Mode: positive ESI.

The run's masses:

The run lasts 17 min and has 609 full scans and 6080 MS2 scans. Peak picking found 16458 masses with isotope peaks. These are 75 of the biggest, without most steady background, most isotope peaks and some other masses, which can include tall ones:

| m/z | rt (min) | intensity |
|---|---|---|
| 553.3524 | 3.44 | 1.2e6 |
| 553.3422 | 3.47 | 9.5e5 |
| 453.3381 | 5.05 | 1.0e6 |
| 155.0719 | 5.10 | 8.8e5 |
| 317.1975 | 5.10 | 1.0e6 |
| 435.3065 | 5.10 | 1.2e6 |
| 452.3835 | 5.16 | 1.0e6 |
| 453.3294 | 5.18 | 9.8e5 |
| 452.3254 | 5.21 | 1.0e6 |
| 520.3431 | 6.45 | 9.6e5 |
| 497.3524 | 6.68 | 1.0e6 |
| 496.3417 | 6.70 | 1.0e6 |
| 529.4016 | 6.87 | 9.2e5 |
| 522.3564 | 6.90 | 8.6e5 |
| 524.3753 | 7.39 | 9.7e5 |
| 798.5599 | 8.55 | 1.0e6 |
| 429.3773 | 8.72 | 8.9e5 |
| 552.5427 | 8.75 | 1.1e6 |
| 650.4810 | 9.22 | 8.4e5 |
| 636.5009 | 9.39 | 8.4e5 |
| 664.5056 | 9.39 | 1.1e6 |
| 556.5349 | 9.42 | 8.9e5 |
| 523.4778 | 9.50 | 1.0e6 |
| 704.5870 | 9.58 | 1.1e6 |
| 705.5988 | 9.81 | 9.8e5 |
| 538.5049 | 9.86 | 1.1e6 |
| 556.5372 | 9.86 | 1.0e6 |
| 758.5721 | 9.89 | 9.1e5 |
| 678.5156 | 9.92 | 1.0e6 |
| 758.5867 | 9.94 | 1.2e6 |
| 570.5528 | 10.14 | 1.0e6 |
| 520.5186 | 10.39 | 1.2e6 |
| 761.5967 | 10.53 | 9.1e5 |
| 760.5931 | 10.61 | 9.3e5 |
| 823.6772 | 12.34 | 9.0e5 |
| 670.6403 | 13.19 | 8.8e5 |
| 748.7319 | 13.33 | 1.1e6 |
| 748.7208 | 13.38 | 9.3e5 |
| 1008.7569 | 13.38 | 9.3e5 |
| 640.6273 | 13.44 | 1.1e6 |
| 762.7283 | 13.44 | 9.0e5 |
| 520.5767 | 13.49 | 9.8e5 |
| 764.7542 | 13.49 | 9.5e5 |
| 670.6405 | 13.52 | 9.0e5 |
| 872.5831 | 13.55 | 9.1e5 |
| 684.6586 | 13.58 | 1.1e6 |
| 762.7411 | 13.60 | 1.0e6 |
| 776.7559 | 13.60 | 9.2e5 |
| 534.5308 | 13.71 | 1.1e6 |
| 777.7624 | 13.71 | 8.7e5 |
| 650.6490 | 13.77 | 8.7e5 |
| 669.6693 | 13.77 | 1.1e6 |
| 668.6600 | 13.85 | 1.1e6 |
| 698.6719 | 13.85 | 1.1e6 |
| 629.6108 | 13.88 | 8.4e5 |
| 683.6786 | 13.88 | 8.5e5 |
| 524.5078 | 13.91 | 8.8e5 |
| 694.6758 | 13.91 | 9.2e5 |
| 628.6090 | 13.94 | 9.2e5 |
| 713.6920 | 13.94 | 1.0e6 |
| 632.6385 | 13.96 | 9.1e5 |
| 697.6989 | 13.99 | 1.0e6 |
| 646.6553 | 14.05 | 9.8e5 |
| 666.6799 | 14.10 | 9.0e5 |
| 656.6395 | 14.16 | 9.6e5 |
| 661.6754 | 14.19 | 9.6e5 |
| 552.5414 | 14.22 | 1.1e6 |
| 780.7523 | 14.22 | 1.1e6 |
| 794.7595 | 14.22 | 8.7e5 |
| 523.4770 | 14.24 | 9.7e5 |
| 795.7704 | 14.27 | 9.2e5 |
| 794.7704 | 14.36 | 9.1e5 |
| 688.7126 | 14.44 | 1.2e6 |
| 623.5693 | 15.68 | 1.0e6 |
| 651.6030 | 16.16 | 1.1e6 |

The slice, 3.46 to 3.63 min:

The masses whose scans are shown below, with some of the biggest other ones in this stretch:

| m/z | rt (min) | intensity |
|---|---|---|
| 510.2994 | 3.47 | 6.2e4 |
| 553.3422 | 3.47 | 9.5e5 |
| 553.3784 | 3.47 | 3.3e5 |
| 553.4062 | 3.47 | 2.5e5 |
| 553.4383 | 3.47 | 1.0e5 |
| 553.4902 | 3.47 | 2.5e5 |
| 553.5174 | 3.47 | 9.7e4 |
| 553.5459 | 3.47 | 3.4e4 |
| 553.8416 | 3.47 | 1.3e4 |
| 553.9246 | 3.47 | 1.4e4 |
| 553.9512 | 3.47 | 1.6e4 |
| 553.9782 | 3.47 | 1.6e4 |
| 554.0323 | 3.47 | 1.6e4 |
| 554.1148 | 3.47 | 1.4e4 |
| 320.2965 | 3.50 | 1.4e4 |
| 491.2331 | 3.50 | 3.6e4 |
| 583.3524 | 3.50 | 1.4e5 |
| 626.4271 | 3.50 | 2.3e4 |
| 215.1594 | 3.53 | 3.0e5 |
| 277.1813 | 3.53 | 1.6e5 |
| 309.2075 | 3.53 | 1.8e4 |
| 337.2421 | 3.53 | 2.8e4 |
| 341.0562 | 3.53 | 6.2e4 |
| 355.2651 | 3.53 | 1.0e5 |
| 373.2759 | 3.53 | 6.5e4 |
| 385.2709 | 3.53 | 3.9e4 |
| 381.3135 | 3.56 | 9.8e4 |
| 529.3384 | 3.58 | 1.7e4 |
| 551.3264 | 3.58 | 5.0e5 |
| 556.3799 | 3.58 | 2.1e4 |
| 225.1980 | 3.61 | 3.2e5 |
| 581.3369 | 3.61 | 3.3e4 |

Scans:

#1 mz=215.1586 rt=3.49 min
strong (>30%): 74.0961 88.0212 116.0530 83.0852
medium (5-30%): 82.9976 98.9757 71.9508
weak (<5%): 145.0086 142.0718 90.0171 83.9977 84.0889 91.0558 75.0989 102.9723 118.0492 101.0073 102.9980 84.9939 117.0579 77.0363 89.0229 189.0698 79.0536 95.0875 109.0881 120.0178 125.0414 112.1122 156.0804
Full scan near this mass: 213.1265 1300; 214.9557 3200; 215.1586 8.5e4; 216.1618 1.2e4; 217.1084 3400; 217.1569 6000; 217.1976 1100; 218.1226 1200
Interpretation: [M+H]+ of C11H22N2S, probably 3-cyclohexyl-1,1-diethylthiourea, CCN(CC)C(=S)NC1CCCCC1.
Ranked candidates for C11H22N2S [M+H]+: 3-cyclohexyl-1,1-diethylthiourea, CCN(CC)C(=S)NC1CCCCC1: 0.74; other: 0.26
Peak assignments: 74.0961 C4H12N+ from *N(CC)CC; 83.0852 C6H11+ from *C1CCCCC1; 88.0212 C3H6NS+; 116.0530 C5H10NS+ from *C(=S)N(CC)CC

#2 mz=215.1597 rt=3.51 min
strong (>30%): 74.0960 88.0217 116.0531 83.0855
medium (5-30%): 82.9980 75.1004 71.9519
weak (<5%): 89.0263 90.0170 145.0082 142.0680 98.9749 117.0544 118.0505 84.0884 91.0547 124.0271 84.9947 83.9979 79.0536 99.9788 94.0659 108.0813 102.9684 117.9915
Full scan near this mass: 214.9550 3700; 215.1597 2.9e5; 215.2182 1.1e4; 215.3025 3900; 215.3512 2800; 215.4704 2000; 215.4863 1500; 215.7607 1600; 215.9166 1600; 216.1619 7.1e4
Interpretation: [M+H]+ of C11H22N2S, probably 3-cyclohexyl-1,1-diethylthiourea, CCN(CC)C(=S)NC1CCCCC1. Likely class: Thioureas.
Ranked candidates for C11H22N2S [M+H]+: 3-cyclohexyl-1,1-diethylthiourea, CCN(CC)C(=S)NC1CCCCC1: 0.74; other: 0.26
Peak assignments: 74.0960 C4H12N+ from *N(CC)CC; 83.0855 C6H11+ from *C1CCCCC1; 88.0217 C3H6NS+; 116.0531 C5H10NS+ from *C(=S)N(CC)CC

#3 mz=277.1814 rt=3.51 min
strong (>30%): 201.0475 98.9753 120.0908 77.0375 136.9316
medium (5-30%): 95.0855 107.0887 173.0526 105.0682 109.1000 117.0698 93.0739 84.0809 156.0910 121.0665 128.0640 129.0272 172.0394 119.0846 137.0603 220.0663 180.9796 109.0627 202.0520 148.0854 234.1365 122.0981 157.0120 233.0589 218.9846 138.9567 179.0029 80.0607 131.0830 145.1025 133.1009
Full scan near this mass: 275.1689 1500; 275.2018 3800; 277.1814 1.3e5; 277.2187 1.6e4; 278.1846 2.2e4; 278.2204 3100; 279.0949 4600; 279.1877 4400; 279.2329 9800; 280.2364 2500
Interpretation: Small ions: 145.1025 C11H13+, 133.1009 C10H13+, 117.0698 C9H9+, 95.0855 C7H11+. No formula scored well. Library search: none.

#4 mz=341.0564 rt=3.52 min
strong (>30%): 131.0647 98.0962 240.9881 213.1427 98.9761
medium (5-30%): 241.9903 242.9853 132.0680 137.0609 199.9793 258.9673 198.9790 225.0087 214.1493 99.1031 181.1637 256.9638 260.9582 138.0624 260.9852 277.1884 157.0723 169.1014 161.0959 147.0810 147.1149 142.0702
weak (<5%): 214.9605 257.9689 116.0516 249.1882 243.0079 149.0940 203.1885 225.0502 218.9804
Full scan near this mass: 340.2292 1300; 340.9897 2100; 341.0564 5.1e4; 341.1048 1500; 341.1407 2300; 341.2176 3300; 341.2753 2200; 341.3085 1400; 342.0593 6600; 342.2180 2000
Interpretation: Small ions: 98.0962 C6H12N+. No formula scored well. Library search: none.

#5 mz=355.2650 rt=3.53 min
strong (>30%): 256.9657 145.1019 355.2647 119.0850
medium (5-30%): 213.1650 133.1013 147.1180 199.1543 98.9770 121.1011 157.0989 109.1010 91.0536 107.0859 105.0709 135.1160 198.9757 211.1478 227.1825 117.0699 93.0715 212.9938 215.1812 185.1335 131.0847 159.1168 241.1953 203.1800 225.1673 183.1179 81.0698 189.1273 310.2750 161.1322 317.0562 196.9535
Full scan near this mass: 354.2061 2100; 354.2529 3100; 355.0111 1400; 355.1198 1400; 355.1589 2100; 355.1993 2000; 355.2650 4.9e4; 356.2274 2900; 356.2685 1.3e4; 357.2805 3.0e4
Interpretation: Likely formula C24H38O4 ([M+H-2H2O]+, ion C24H35O2+).
Ranked candidates for C24H38O4 [M+H-2H2O]+: 3alpha,12beta-Dihydroxy-5beta-chol-9(11)-en-24-oic Acid, CC(CCC(=O)O)C1CCC2C3CCC4CC(O)CCC4(C)C3=CC(O)C12C: 0.14; CC(CCC(=O)O)C1CCC2C3C(O)CC4CCC=CC4(C)C3CC(O)C12C: 0.09; other: 0.77
Peak assignments: 81.0698 C6H9+; 91.0536 C7H7+; 105.0709 C8H9+; 107.0859 C8H11+; 109.1010 C8H13+; 117.0699 C9H9+; 119.0850 C9H11+; 121.1011 C9H13+; 133.1013 C10H13+; 145.1019 C11H13+; 147.1180 C11H15+; 159.1168 C12H15+; 161.1322 C12H17+; 183.1179 C14H15+; 185.1335 C14H17+; 189.1273 C13H17O+; 203.1800 C15H23+; 211.1478 C16H19+; 213.1650 C16H21+; 215.1812 C16H23+; 241.1953 C18H25+; 355.2647 C24H35O2+ precursor

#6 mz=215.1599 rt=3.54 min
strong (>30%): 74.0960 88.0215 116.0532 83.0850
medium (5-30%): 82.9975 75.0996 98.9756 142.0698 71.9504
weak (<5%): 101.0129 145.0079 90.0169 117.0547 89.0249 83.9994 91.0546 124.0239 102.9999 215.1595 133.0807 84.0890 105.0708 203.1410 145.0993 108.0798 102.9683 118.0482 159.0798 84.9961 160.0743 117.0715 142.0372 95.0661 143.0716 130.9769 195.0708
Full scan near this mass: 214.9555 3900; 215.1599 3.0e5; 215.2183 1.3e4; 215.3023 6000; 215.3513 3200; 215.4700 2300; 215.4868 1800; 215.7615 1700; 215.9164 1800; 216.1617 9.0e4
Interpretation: [M+H]+ of C11H22N2S, probably 3-cyclohexyl-1,1-diethylthiourea, CCN(CC)C(=S)NC1CCCCC1.
Ranked candidates for C11H22N2S [M+H]+: 3-cyclohexyl-1,1-diethylthiourea, CCN(CC)C(=S)NC1CCCCC1: 0.73; other: 0.27
Peak assignments: 74.0960 C4H12N+ from *N(CC)CC; 83.0850 C6H11+ from *C1CCCCC1; 88.0215 C3H6NS+; 116.0532 C5H10NS+ from *C(=S)N(CC)CC; 142.0698 C7H12NS+ from *C(=S)NC1CCCCC1; 215.1595 C11H23N2S+ precursor

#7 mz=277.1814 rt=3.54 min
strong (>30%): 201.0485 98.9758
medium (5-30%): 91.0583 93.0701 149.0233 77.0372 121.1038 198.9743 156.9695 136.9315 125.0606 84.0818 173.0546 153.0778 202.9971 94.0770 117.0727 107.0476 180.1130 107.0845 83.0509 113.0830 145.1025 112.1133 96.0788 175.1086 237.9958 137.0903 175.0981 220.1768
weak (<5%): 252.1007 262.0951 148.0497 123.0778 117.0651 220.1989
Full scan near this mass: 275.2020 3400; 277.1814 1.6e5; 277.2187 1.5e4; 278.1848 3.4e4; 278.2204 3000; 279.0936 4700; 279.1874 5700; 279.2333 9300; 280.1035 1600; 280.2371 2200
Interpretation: Small ions: 145.1025 C11H13+, 125.0606 C7H9O2+, 112.1133 C7H14N+, 93.0701 C7H9+, 84.0818 C5H10N+. No formula scored well. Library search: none.

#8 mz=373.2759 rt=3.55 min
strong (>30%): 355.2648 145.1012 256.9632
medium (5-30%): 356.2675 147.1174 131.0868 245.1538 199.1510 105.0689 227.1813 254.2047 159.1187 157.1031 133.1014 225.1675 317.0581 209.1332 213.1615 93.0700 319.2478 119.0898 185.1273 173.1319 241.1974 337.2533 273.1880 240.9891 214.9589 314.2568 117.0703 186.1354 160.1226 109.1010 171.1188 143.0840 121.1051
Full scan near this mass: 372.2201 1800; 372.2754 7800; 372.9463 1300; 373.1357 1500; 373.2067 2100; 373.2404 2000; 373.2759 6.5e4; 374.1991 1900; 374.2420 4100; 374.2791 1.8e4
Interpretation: Composition C24H37O3+; not identified further.
Peak assignments: 93.0700 C7H9+; 109.1010 C8H13+; 117.0703 C9H9+; 131.0868 C10H11+; 133.1014 C10H13+; 145.1012 C11H13+; 147.1174 C11H15+; 227.1813 C17H23+; 241.1974 C18H25+; 245.1538 C16H21O2+; 254.2047 C19H26+•; 337.2533 C24H33O+ (2 H2O lost); 355.2648 C24H35O2+ (H2O lost)

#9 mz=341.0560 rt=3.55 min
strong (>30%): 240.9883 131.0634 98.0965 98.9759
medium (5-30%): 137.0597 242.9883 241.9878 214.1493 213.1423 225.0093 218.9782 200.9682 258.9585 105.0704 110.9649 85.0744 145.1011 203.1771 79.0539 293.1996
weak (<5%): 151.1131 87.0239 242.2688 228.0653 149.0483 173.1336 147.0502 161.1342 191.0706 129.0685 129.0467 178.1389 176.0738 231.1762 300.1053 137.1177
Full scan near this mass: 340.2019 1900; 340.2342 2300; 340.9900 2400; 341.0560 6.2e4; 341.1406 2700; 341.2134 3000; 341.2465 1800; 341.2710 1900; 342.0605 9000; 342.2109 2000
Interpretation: Small ions: 105.0704 C8H9+, 98.0965 C6H12N+, 79.0539 C6H7+. No formula scored well. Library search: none.

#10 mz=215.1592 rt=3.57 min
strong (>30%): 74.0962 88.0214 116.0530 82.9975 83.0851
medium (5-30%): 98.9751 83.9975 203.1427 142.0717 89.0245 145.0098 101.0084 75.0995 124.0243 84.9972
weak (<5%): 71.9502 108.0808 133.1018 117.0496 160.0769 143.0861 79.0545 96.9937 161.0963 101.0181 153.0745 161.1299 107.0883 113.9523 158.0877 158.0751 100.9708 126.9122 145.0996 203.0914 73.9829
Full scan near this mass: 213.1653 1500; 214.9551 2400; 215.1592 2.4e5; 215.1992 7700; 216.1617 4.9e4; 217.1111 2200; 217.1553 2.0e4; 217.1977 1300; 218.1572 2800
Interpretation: Likely formula C11H22N2S ([M+H]+, ion C11H23N2S+). A better scan would help confirm this.
Ranked candidates for C11H22N2S [M+H]+: 3-cyclohexyl-1,1-diethylthiourea, CCN(CC)C(=S)NC1CCCCC1: 0.41; other: 0.59
Peak assignments: 74.0962 C4H12N+; 83.0851 C6H11+; 88.0214 C3H6NS+; 108.0808 C7H10N+; 116.0530 C5H10NS+ (C6H13N lost)

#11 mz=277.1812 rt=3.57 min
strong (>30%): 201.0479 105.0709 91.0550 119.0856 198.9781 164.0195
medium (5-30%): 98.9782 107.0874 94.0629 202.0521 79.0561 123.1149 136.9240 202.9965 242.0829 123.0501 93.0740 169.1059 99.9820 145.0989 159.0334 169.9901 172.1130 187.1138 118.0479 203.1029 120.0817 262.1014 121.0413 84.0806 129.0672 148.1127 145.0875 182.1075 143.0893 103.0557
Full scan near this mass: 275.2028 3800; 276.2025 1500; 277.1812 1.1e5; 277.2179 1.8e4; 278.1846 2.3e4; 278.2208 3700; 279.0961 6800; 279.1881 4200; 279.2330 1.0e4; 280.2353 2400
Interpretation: Small ions: 119.0856 C9H11+, 105.0709 C8H9+, 91.0550 C7H7+. Commonly read as 91.0550 (benzyl or tropylium), though other structures fit. No formula scored well. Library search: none.

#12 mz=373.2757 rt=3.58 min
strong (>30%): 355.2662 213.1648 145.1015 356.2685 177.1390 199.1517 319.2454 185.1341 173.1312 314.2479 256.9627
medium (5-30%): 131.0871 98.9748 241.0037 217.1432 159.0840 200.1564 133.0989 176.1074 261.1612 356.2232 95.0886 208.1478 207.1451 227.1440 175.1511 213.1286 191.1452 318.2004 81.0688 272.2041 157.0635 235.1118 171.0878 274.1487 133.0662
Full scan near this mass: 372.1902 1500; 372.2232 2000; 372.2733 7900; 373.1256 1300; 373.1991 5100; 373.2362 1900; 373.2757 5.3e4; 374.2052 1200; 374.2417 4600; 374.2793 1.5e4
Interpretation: Composition C24H37O3+; not identified further. Some main peaks are unassigned, so the spectrum may be mixed.

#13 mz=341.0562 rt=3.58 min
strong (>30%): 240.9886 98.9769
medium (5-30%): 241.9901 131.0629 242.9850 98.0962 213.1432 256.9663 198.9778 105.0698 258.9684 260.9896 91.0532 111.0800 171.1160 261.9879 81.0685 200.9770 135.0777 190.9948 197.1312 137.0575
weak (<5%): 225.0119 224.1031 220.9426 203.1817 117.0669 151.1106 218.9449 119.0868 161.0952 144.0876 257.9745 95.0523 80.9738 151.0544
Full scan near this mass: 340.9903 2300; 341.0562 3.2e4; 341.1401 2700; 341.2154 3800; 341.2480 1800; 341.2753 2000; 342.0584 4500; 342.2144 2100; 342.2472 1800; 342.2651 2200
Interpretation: Small ions: 105.0698 C8H9+, 98.0962 C6H12N+. No formula scored well. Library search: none.

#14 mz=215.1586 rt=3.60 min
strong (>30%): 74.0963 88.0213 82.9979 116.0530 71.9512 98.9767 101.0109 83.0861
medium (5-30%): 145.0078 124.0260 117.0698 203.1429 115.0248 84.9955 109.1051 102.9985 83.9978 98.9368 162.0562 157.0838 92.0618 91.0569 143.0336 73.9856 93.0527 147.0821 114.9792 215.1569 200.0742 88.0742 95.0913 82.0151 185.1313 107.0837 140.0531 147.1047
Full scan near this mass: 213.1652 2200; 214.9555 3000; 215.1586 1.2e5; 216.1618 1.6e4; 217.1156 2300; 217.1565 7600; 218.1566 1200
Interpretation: Likely formula C11H22N2S ([M+H]+, ion C11H23N2S+). Some main peaks are unassigned, so the spectrum may be mixed.

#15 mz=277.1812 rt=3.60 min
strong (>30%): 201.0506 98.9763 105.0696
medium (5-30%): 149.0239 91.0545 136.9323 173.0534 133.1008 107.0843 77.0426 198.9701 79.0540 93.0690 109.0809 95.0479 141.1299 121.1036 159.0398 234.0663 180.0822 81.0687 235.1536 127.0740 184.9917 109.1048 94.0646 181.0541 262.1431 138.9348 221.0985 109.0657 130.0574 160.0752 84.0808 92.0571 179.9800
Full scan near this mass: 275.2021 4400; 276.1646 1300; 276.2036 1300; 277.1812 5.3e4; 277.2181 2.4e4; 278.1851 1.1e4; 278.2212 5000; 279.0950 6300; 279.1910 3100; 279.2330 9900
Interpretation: Best ion formula, uncertain: C17H25O3+. Some main peaks are unassigned, so the spectrum may be mixed.

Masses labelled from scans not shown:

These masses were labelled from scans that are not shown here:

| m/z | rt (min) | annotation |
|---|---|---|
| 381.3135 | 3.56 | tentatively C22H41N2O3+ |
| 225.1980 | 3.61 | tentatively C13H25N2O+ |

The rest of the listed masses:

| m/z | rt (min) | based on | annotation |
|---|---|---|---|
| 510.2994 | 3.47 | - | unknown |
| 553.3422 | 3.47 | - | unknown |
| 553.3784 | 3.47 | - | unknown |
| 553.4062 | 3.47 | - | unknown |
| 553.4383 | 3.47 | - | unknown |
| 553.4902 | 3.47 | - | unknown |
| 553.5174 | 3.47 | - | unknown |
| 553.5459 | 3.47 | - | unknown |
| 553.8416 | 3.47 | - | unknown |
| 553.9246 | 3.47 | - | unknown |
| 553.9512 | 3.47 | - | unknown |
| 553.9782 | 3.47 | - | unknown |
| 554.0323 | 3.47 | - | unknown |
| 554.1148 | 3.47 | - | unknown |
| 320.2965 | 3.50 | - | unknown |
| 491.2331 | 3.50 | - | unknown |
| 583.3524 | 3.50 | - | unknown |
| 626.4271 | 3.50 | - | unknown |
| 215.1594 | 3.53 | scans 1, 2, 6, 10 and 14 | likely 3-cyclohexyl-1,1-diethylthiourea, C11H22N2S [M+H]+, usually a lab contaminant |
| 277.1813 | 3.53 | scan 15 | tentatively C17H25O3+ (the spectrum may be mixed) |
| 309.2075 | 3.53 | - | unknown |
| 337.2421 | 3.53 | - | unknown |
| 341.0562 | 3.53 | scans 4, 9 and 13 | unknown |
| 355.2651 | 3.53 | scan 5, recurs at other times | probably C24H38O4 [M+H-2H2O]+ (perhaps background, or a peak's tail) |
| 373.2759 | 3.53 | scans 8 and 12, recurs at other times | C24H37O3+ (perhaps background, or a peak's tail) |
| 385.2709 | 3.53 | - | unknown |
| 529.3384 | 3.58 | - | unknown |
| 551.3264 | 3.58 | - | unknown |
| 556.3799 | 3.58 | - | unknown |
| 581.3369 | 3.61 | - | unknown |